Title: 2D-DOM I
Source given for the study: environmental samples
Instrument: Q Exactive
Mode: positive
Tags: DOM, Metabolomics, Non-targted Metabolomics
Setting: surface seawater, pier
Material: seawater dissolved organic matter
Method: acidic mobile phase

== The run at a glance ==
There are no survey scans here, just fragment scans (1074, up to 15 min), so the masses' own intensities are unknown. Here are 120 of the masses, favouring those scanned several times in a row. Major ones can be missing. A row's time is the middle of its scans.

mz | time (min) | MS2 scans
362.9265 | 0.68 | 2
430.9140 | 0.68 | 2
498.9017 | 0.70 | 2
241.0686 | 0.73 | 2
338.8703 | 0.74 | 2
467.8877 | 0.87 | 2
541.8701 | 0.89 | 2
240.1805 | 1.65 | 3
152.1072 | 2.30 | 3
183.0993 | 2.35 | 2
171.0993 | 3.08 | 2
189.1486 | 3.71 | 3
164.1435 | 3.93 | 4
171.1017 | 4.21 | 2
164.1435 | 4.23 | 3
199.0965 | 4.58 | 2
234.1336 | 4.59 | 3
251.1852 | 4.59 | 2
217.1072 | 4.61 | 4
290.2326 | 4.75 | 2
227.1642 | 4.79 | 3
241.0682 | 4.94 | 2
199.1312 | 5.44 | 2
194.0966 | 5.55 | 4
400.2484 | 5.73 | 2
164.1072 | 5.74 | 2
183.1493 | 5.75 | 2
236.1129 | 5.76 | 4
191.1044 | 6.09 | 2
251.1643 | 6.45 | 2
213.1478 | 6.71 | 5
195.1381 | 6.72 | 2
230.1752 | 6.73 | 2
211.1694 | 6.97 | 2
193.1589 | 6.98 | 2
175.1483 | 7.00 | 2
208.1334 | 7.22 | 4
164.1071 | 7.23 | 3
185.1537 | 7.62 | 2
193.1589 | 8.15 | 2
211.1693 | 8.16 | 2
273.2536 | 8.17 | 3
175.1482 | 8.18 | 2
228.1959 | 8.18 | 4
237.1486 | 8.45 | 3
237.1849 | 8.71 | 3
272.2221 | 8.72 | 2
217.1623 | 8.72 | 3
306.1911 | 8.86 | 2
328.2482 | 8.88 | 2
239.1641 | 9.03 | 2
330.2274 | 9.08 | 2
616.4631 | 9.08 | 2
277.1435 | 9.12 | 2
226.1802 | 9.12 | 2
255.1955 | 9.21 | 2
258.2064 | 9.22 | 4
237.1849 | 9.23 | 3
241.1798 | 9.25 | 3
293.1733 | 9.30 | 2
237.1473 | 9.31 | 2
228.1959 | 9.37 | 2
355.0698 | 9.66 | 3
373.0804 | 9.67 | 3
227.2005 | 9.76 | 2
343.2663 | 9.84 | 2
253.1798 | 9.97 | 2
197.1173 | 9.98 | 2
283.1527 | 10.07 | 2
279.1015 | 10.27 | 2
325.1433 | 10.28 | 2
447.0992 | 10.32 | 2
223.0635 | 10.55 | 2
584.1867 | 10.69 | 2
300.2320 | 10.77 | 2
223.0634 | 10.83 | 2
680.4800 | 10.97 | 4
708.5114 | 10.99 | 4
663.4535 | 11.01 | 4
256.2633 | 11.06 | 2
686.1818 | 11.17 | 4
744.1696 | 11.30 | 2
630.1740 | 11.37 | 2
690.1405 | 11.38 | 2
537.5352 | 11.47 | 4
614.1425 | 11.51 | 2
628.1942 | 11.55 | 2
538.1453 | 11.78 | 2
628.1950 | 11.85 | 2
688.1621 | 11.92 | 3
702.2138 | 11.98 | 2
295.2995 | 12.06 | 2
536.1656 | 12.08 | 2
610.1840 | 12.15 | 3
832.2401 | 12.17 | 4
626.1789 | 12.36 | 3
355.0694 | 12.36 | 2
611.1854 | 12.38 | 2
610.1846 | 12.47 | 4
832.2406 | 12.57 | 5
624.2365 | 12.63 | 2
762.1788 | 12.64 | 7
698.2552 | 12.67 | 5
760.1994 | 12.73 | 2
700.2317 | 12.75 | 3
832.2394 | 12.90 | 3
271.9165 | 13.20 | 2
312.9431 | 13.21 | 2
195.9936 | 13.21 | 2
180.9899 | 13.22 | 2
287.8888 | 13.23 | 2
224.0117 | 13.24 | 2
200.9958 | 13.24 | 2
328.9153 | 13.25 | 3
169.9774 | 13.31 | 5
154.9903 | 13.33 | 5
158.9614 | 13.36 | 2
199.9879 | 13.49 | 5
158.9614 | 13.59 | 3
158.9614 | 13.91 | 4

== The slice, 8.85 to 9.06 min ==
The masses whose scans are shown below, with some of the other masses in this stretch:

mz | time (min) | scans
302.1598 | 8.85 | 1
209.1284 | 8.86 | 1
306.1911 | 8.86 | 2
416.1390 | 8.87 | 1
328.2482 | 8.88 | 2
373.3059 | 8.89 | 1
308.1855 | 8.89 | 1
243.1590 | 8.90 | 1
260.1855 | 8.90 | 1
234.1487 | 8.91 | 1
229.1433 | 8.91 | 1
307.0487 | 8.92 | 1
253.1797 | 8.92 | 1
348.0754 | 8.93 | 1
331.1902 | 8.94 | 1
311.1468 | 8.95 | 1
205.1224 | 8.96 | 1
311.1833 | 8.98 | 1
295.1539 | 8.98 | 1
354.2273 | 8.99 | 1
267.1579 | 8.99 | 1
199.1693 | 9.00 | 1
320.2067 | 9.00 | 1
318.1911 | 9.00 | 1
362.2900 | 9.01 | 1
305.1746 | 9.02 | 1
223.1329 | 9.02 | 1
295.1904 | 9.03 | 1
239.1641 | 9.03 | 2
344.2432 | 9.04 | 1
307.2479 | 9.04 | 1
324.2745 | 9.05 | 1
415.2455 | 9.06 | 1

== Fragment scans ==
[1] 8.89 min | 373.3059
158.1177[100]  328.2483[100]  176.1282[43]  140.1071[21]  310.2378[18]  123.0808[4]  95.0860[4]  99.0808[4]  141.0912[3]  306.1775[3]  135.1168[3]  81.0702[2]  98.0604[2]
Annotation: Tentative composition C20H41N2O4+.
Peak formulas, by exact mass: 95.0860: C7H11+; 99.0808: C6H11O+; 123.0808: C8H11O+; 140.1071: C8H14NO+; 158.1177: C8H16NO2+; 176.1282: C8H18NO3+ (loss of C12H23NO); 310.2378: C18H32NO3+; 328.2483: C18H34NO4+ (loss of C2H7N)

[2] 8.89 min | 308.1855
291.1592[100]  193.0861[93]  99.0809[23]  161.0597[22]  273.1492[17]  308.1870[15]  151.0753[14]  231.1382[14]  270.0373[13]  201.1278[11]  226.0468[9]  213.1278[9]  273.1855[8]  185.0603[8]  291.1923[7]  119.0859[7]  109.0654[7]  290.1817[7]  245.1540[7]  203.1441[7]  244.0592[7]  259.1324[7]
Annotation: Likely formula C17H22O4 ([M+NH4]+, ion C17H26NO4+).
Peak formulas, by exact mass: 99.0809: C6H11O+; 109.0654: C7H9O+ (loss of C10H17NO3); 119.0859: C9H11+ (loss of C8H15NO4); 151.0753: C9H11O2+ (loss of C8H15NO2); 161.0597: C10H9O2+ (loss of C7H17NO2); 193.0861: C11H13O3+ (loss of C6H13NO); 201.1278: C14H17O+ (loss of C3H9NO3); 203.1441: C14H19O+ (loss of C3H7NO3); 213.1278: C15H17O+; 231.1382: C15H19O2+ (loss of C2H7NO2); 245.1540: C16H21O2+ (loss of CH5NO2); 259.1324: C16H19O3+; 273.1492: C17H21O3+ (loss of H2O + NH3); 291.1592: C17H23O4+ (loss of NH3); 308.1870: precursor

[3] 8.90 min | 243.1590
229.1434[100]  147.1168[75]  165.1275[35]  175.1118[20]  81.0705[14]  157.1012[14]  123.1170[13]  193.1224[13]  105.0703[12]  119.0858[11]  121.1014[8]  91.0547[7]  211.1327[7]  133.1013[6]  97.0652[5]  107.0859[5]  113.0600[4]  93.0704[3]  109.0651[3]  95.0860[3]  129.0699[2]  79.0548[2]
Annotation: A weak lead: FA 12:2;O2 methyl ester, C13H22O4, [M+H]+.
Peak formulas, by exact mass: 81.0705: C6H9+ (loss of C7H14O4); 91.0547: C7H7+; 97.0652: C6H9O+ (loss of C7H14O3); 105.0703: C8H9+; 107.0859: C8H11+ (loss of C5H12O4); 119.0858: C9H11+; 121.1014: C9H13+ (loss of C4H10O4); 123.1170: C9H15+ (loss of C4H8O4); 133.1013: C10H13+; 147.1168: C11H15+; 157.1012: C12H13+; 165.1275: C11H17O+ (loss of C2H6O3); 175.1118: C12H15O+; 193.1224: C12H17O2+; 211.1327: C12H19O3+ (loss of CH4O); 229.1434: C12H21O4+ (loss of CH2)

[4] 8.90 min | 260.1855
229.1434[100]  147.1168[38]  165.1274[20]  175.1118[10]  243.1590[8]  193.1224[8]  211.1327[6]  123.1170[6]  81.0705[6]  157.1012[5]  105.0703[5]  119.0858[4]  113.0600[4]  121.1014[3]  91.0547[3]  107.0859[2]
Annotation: Appears at about the same time as scan 3, and the two masses fit one molecule, C13H22O4, as [M+H]+ there and [M+NH4]+ here. That would make the ion C13H26NO4+.
Peak formulas, by exact mass: 81.0705: C6H9+ (loss of C7H17NO4); 105.0703: C8H9+; 119.0858: C9H11+; 123.1170: C9H15+ (loss of C4H11NO4); 147.1168: C11H15+; 157.1012: C12H13+; 165.1274: C11H17O+; 175.1118: C12H15O+; 193.1224: C12H17O2+; 211.1327: C12H19O3+; 229.1434: C12H21O4+ (loss of CH5N); 243.1590: C13H23O4+ (loss of NH3)

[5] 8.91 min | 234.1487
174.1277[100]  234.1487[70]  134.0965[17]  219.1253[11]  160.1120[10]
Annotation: The ion is C14H20NO2+.
Peak formulas, by exact mass: 134.0965: C9H12N+ (loss of C5H8O2); 160.1120: C11H14N+ (loss of C3H6O2); 174.1277: C12H16N+ (loss of C2H4O2); 219.1253: C13H17NO2+•; 234.1487: precursor

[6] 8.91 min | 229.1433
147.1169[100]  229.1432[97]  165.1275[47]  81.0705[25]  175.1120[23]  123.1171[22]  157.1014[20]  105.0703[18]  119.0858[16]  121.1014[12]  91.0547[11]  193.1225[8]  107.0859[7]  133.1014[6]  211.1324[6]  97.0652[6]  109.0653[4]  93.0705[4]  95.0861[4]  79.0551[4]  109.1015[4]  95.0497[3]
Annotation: [M+H]+ of C12H20O4. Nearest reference: FA 12:2;O2; the fit is partial. The places of the oxygens and of any double bond are not determined.
Peak formulas, by exact mass: 79.0551: C6H7+ (loss of C6H14O4); 81.0705: C6H9+ (loss of C6H12O4); 91.0547: C7H7+; 93.0705: C7H9+ (loss of C5H12O4); 95.0497: C6H7O+ (loss of C6H14O3); 95.0861: C7H11+ (loss of C5H10O4); 97.0652: C6H9O+ (loss of C6H12O3); 105.0703: C8H9+; 107.0859: C8H11+ (loss of C4H10O4); 109.0653: C7H9O+ (loss of C5H12O3); 109.1015: C8H13+ (loss of C4H8O4); 119.0858: C9H11+; 121.1014: C9H13+ (loss of C3H8O4); 123.1171: C9H15+ (loss of C3H6O4); 133.1014: C10H13+; 147.1169: C11H15+; 157.1014: C12H13+; 165.1275: C11H17O+ (loss of CH2O2 + H2O); 175.1120: C12H15O+ (loss of 3 H2O); 193.1225: C12H17O2+ (loss of 2 H2O); 229.1432: precursor

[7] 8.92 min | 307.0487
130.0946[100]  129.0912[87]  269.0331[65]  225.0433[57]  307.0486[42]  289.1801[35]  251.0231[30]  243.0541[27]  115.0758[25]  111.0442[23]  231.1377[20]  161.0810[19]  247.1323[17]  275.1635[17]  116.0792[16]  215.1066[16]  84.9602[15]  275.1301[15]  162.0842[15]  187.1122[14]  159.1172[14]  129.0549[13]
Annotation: Reads as metal adduct ion. This scan alone may not settle the call.

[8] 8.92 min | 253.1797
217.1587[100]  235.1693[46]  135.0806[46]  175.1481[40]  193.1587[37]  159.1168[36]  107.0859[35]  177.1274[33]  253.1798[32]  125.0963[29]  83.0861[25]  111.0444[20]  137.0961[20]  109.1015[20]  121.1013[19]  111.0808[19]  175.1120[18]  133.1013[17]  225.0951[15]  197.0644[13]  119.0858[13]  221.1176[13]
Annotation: The ion is C15H25O3+.
Peak formulas, by exact mass: 83.0861: C6H11+ (loss of C9H14O3); 107.0859: C8H11+ (loss of C7H14O3); 109.1015: C8H13+ (loss of C7H12O3); 111.0444: C6H7O2+ (loss of C9H18O); 111.0808: C7H11O+ (loss of C8H14O2); 119.0858: C9H11+ (loss of C6H14O3); 121.1013: C9H13+ (loss of C6H12O3); 125.0963: C8H13O+ (loss of C7H12O2); 133.1013: C10H13+ (loss of C5H12O3); 135.0806: C9H11O+ (loss of C6H14O2); 137.0961: C9H13O+ (loss of C6H12O2); 159.1168: C12H15+; 175.1120: C12H15O+; 175.1481: C13H19+ (loss of C2H6O3); 177.1274: C12H17O+ (loss of C3H8O2); 193.1587: C13H21O+ (loss of C2H4O2); 217.1587: C15H21O+ (loss of 2 H2O); 235.1693: C15H23O2+ (loss of H2O); 253.1798: precursor

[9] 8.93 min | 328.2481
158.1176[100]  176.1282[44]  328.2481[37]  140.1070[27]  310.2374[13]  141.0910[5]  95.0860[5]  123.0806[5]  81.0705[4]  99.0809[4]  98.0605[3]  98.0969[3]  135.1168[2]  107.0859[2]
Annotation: [M+H]+ of C18H33NO4; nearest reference CC(C)CC1NC(=O)CCCCCCCC(C)OC(=O)CC1O, or a close isomer.
Peak formulas, by exact mass: 107.0859: C8H11+; 123.0806: C8H11O+; 135.1168: C10H15+ (loss of C8H19NO4); 140.1070: C8H14NO+ (loss of C10H20O3); 158.1176: C8H16NO2+ (loss of C10H18O2); 176.1282: C8H18NO3+ (loss of C10H16O); 310.2374: C18H32NO3+ (loss of H2O); 328.2481: precursor

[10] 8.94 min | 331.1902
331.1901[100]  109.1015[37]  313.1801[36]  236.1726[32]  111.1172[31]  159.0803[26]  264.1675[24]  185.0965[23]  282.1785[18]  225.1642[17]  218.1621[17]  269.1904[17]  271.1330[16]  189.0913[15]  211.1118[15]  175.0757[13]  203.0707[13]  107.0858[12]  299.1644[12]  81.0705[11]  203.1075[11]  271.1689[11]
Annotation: The ion is C20H27O4+.
Peak formulas, by exact mass: 81.0705: C6H9+; 107.0858: C8H11+; 109.1015: C8H13+; 111.1172: C8H15+; 159.0803: C11H11O+ (loss of C9H16O3); 175.0757: C11H11O2+ (loss of C9H16O2); 185.0965: C13H13O+ (loss of C7H14O3); 189.0913: C12H13O2+ (loss of C8H14O2); 203.0707: C12H11O3+ (loss of C8H16O); 203.1075: C13H15O2+ (loss of C7H12O2); 211.1118: C15H15O+ (loss of C5H12O3); 225.1642: C17H21+ (loss of C3H6O4); 269.1904: C19H25O+ (loss of CH2O3); 271.1330: C17H19O3+ (loss of C3H8O); 271.1689: C18H23O2+ (loss of C2H4O2); 299.1644: C19H23O3+ (loss of CH4O); 313.1801: C20H25O3+ (loss of H2O); 331.1901: precursor

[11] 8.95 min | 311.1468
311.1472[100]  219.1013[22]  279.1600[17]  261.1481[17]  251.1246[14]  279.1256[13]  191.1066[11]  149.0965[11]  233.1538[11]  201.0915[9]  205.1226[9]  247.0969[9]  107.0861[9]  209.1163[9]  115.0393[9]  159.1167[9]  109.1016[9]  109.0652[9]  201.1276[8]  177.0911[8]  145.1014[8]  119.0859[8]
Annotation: Likely formula C14H24O6 ([M+Na]+, ion C14H24NaO6+). This ion alone may not settle the call.
Peak formulas, by exact mass: 107.0861: C8H11+; 109.0652: C7H9O+; 109.1016: C8H13+; 115.0393: C5H7O3+ (loss of C9H17NaO3); 119.0859: C9H11+; 145.1014: C11H13+; 149.0965: C10H13O+; 159.1167: C12H15+; 177.0911: C11H13O2+; 191.1066: C12H15O2+; 201.0915: C13H13O2+; 205.1226: C13H17O2+; 219.1013: C13H15O3+; 311.1472: precursor

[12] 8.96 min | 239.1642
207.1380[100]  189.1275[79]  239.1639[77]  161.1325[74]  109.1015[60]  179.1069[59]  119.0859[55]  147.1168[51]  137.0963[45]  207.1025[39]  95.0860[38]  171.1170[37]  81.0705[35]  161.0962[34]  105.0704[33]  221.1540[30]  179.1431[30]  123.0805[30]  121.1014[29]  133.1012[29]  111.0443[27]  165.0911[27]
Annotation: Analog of Methyl jasmonate (CCC=CCC1C(=O)CCC1CC(=O)OC); mass difference +14.0157, +CH2. That gives C14H22O3 ([M+H]+). The link is tentative.
Peak formulas, by exact mass: 81.0705: C6H9+ (loss of C8H14O3); 95.0860: C7H11+ (loss of C7H12O3); 105.0704: C8H9+ (loss of C6H14O3); 109.1015: C8H13+ (loss of C6H10O3); 119.0859: C9H11+ (loss of C5H12O3); 121.1014: C9H13+ (loss of C5H10O3); 123.0805: C8H11O+ (loss of C6H12O2); 133.1012: C10H13+ (loss of C4H10O3); 137.0963: C9H13O+ (loss of C5H10O2); 147.1168: C11H15+ (loss of C3H8O3); 161.1325: C12H17+ (loss of C2H6O3); 165.0911: C10H13O2+ (loss of C4H10O); 179.1069: C11H15O2+ (loss of C3H8O); 179.1431: C12H19O+ (loss of C2H4O2); 189.1275: C13H17O+; 207.1380: C13H19O2+ (loss of CH4O); 221.1540: C14H21O2+ (loss of H2O); 239.1639: precursor

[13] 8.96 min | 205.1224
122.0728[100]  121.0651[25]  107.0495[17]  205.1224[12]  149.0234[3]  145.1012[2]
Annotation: The ion is C13H17O2+.
Peak formulas, by exact mass: 107.0495: C7H7O+ (loss of C6H10O); 121.0651: C8H9O+ (loss of C5H8O); 122.0728: C8H10O+•; 205.1224: precursor

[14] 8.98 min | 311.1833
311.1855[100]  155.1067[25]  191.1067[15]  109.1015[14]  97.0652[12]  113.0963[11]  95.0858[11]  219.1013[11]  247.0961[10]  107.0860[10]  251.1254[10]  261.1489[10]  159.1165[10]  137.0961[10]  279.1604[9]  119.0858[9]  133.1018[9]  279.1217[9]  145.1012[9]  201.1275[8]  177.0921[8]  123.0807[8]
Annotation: Low-mass fragments fit 155.1067 C9H15O2+, 145.1012 C11H13+, 137.0961 C9H13O+, 133.1018 C10H13+, 119.0858 C9H11+, 113.0963 C7H13O+, 109.1015 C8H13+, 107.0860 C8H11+, 97.0652 C6H9O+, 95.0858 C7H11+.

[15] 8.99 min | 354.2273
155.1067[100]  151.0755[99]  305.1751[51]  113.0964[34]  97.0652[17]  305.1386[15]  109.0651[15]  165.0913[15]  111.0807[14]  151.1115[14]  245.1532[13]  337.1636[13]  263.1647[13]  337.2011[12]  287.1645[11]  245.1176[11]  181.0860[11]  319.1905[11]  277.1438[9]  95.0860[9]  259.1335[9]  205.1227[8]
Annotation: Likely formula C19H28O5 ([M+NH4]+, ion C19H32NO5+).
Peak formulas, by exact mass: 95.0860: C7H11+; 97.0652: C6H9O+; 109.0651: C7H9O+; 111.0807: C7H11O+; 113.0964: C7H13O+; 151.0755: C9H11O2+; 151.1115: C10H15O+; 155.1067: C9H15O2+ (loss of C10H17NO3); 165.0913: C10H13O2+ (loss of C9H19NO3); 181.0860: C10H13O3+ (loss of C9H19NO2); 205.1227: C13H17O2+ (loss of C6H15NO3); 245.1532: C16H21O2+; 259.1335: C16H19O3+; 263.1647: C16H23O3+ (loss of C3H9NO2); 277.1438: C16H21O4+; 287.1645: C18H23O3+; 305.1751: C18H25O4+; 319.1905: C19H27O4+ (loss of H2O + NH3); 337.2011: C19H29O5+ (loss of NH3)

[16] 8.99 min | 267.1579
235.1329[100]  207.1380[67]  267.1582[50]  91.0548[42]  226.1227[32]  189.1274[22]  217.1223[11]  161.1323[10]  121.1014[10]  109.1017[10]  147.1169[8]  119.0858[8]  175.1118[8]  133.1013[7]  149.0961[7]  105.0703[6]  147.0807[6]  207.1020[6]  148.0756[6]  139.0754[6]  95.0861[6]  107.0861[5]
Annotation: Likely formula C15H22O4 ([M+H]+, ion C15H23O4+).
Peak formulas, by exact mass: 91.0548: C7H7+ (loss of C8H16O4); 95.0861: C7H11+ (loss of C8H12O4); 105.0703: C8H9+ (loss of C7H14O4); 107.0861: C8H11+ (loss of C7H12O4); 109.1017: C8H13+ (loss of C7H10O4); 119.0858: C9H11+ (loss of C6H12O4); 121.1014: C9H13+ (loss of C6H10O4); 133.1013: C10H13+ (loss of C5H10O4); 139.0754: C8H11O2+ (loss of C7H12O2); 147.0807: C10H11O+ (loss of C5H12O3); 147.1169: C11H15+ (loss of C4H8O4); 149.0961: C10H13O+ (loss of C5H10O3); 161.1323: C12H17+ (loss of C3H6O4); 175.1118: C12H15O+ (loss of C3H8O3); 189.1274: C13H17O+ (loss of C2H6O3); 207.1020: C12H15O3+ (loss of C3H8O); 207.1380: C13H19O2+ (loss of C2H4O2); 217.1223: C14H17O2+; 235.1329: C14H19O3+ (loss of CH4O); 267.1582: precursor

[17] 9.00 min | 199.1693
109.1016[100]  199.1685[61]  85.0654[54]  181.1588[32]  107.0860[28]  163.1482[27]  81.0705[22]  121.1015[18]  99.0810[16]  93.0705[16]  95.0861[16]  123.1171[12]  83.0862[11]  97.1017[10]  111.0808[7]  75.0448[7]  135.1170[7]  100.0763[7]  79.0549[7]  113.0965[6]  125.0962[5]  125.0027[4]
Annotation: The ion is C12H23O2+.
Peak formulas, by exact mass: 75.0448: C3H7O2+ (loss of C9H16); 79.0549: C6H7+; 81.0705: C6H9+ (loss of C6H14O2); 83.0862: C6H11+ (loss of C6H12O2); 85.0654: C5H9O+ (loss of C7H14O); 93.0705: C7H9+; 95.0861: C7H11+ (loss of C5H12O2); 97.1017: C7H13+ (loss of C5H10O2); 99.0810: C6H11O+ (loss of C6H12O); 107.0860: C8H11+; 109.1016: C8H13+ (loss of C4H10O2); 111.0808: C7H11O+ (loss of C5H12O); 113.0965: C7H13O+ (loss of C5H10O); 121.1015: C9H13+; 123.1171: C9H15+ (loss of C3H8O2); 125.0962: C8H13O+ (loss of C4H10O); 135.1170: C10H15+; 163.1482: C12H19+ (loss of 2 H2O); 181.1588: C12H21O+ (loss of H2O); 199.1685: precursor

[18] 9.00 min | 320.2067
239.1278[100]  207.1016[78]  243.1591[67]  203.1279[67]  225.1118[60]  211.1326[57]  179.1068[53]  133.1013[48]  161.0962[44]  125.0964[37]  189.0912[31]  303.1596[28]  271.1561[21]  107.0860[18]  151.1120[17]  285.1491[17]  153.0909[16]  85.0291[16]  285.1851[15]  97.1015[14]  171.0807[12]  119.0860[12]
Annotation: Likely formula C15H26O6 ([M+NH4]+, ion C15H30NO6+).
Peak formulas, by exact mass: 85.0291: C4H5O2+; 97.1015: C7H13+; 107.0860: C8H11+; 119.0860: C9H11+; 125.0964: C8H13O+ (loss of C7H17NO5); 133.1013: C10H13+; 151.1120: C10H15O+; 153.0909: C9H13O2+; 161.0962: C11H13O+; 171.0807: C12H11O+; 189.0912: C12H13O2+; 203.1279: C10H19O4+ (loss of C5H11NO2); 207.1016: C12H15O3+; 211.1326: C12H19O3+; 225.1118: C12H17O4+; 239.1278: C13H19O4+; 243.1591: C13H23O4+ (loss of C2H7NO2)

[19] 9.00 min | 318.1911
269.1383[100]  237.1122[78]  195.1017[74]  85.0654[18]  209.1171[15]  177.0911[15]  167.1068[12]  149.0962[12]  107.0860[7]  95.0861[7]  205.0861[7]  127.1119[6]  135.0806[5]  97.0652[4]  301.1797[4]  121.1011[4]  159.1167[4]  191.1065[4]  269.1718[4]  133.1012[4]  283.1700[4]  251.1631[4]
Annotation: Likely formula C15H24O6 ([M+NH4]+, ion C15H28NO6+).
Peak formulas, by exact mass: 85.0654: C5H9O+; 95.0861: C7H11+; 97.0652: C6H9O+; 107.0860: C8H11+; 121.1011: C9H13+ (loss of C6H15NO6); 127.1119: C8H15O+ (loss of C7H13NO5); 135.0806: C9H11O+; 149.0962: C10H13O+; 167.1068: C10H15O2+ (loss of C5H13NO4); 205.0861: C12H13O3+; 209.1171: C12H17O3+; 237.1122: C13H17O4+; 269.1383: C14H21O5+

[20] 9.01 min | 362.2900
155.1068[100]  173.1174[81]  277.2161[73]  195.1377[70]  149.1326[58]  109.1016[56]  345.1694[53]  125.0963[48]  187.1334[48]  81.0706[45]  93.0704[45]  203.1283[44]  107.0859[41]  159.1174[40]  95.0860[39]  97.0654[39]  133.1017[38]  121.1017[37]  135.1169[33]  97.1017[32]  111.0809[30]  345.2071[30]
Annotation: Likely formula C19H36O5 ([M+NH4]+, ion C19H40NO5+).
Peak formulas, by exact mass: 81.0706: C6H9+; 93.0704: C7H9+; 95.0860: C7H11+; 97.0654: C6H9O+; 97.1017: C7H13+; 107.0859: C8H11+; 109.1016: C8H13+; 111.0809: C7H11O+; 121.1017: C9H13+; 125.0963: C8H13O+; 133.1017: C10H13+; 135.1169: C10H15+; 149.1326: C11H17+; 155.1068: C9H15O2+; 159.1174: C12H15+; 173.1174: C9H17O3+ (loss of C10H23NO2); 187.1334: C10H19O3+ (loss of C9H21NO2); 195.1377: C12H19O2+; 203.1283: C10H19O4+ (loss of C9H21NO); 277.2161: C18H29O2+

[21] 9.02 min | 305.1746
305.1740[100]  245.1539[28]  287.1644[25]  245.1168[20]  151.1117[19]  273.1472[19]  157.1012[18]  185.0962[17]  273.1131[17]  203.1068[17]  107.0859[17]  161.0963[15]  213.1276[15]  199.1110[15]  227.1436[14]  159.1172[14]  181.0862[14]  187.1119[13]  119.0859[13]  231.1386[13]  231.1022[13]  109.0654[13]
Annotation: The ion is C18H25O4+.
Peak formulas, by exact mass: 107.0859: C8H11+ (loss of C10H14O4); 109.0654: C7H9O+ (loss of C11H16O3); 119.0859: C9H11+ (loss of C9H14O4); 151.1117: C10H15O+ (loss of C8H10O3); 157.1012: C12H13+ (loss of C6H12O4); 159.1172: C12H15+ (loss of C6H10O4); 161.0963: C11H13O+ (loss of C7H12O3); 181.0862: C10H13O3+ (loss of C8H12O); 185.0962: C13H13O+ (loss of C5H12O3); 187.1119: C13H15O+ (loss of C5H10O3); 203.1068: C13H15O2+ (loss of C5H10O2); 213.1276: C15H17O+ (loss of C3H8O3); 227.1436: C16H19O+ (loss of C2H6O3); 231.1022: C14H15O3+ (loss of C4H10O); 231.1386: C15H19O2+ (loss of C3H6O2); 245.1168: C15H17O3+ (loss of C3H8O); 245.1539: C16H21O2+ (loss of C2H4O2); 287.1644: C18H23O3+ (loss of H2O); 305.1740: precursor

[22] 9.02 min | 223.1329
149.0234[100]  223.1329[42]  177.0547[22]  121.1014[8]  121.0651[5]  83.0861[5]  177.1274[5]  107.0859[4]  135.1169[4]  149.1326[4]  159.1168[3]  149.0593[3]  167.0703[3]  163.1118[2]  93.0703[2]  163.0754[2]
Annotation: Likely formula C13H18O3 ([M+H]+, ion C13H19O3+). Some main peaks are unassigned, so the spectrum may be mixed.

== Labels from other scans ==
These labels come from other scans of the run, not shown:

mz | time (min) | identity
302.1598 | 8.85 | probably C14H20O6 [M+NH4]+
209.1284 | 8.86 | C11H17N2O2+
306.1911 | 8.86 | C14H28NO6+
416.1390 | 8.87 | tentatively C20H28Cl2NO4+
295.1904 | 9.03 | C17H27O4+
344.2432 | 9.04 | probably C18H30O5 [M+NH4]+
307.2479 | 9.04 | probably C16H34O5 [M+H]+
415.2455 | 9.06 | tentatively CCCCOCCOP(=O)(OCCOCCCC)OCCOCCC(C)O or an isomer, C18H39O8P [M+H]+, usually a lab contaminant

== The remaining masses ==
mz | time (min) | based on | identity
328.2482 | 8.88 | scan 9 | tentatively CC(C)CC1NC(=O)CCCCCCCC(C)OC(=O)CC1O or an isomer, C18H33NO4 [M+H]+
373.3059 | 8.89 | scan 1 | tentatively C20H41N2O4+
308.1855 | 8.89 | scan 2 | probably C17H22O4 [M+NH4]+
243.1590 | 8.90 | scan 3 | tentatively FA 12:2;O2 methyl ester, C13H22O4 [M+H]+
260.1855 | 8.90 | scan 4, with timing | probably [M+NH4]+ of the molecule that gives 243.1590 (tentatively FA 12:2;O2 methyl ester)
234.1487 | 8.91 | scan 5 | C14H20NO2+
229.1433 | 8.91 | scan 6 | tentatively FA 12:2;O2 or an isomer, C12H20O4 [M+H]+
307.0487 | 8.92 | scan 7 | probably a metal adduct ion
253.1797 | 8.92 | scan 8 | C15H25O3+
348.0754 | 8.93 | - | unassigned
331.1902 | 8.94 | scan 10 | C20H27O4+
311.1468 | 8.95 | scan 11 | probably C14H24O6 [M+Na]+
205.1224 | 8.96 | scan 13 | C13H17O2+
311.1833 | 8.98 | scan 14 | unassigned
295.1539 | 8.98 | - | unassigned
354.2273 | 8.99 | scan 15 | probably C19H28O5 [M+NH4]+
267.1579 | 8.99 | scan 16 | probably C15H22O4 [M+H]+
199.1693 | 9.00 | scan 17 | C12H23O2+
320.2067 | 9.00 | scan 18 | probably C15H26O6 [M+NH4]+
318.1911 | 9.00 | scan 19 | probably C15H24O6 [M+NH4]+
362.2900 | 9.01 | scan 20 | probably C19H36O5 [M+NH4]+
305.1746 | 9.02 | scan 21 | C18H25O4+
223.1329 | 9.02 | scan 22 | probably C13H18O3 [M+H]+ (the spectrum may be mixed)
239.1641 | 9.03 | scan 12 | probably C14H22O3 [M+H]+
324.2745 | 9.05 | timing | probably [M+NH4]+ of the molecule that gives 307.2479 (C16H34O5)

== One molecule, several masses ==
- At 8.90 min, 2 masses probably come from one molecule, tentatively FA 12:2;O2 methyl ester (C13H22O4): 243.1590 [M+H]+ and 260.1855 [M+NH4]+.
- At 9.04 min, 2 masses probably come from one molecule, C16H34O5: 307.2479 [M+H]+ and 324.2745 [M+NH4]+.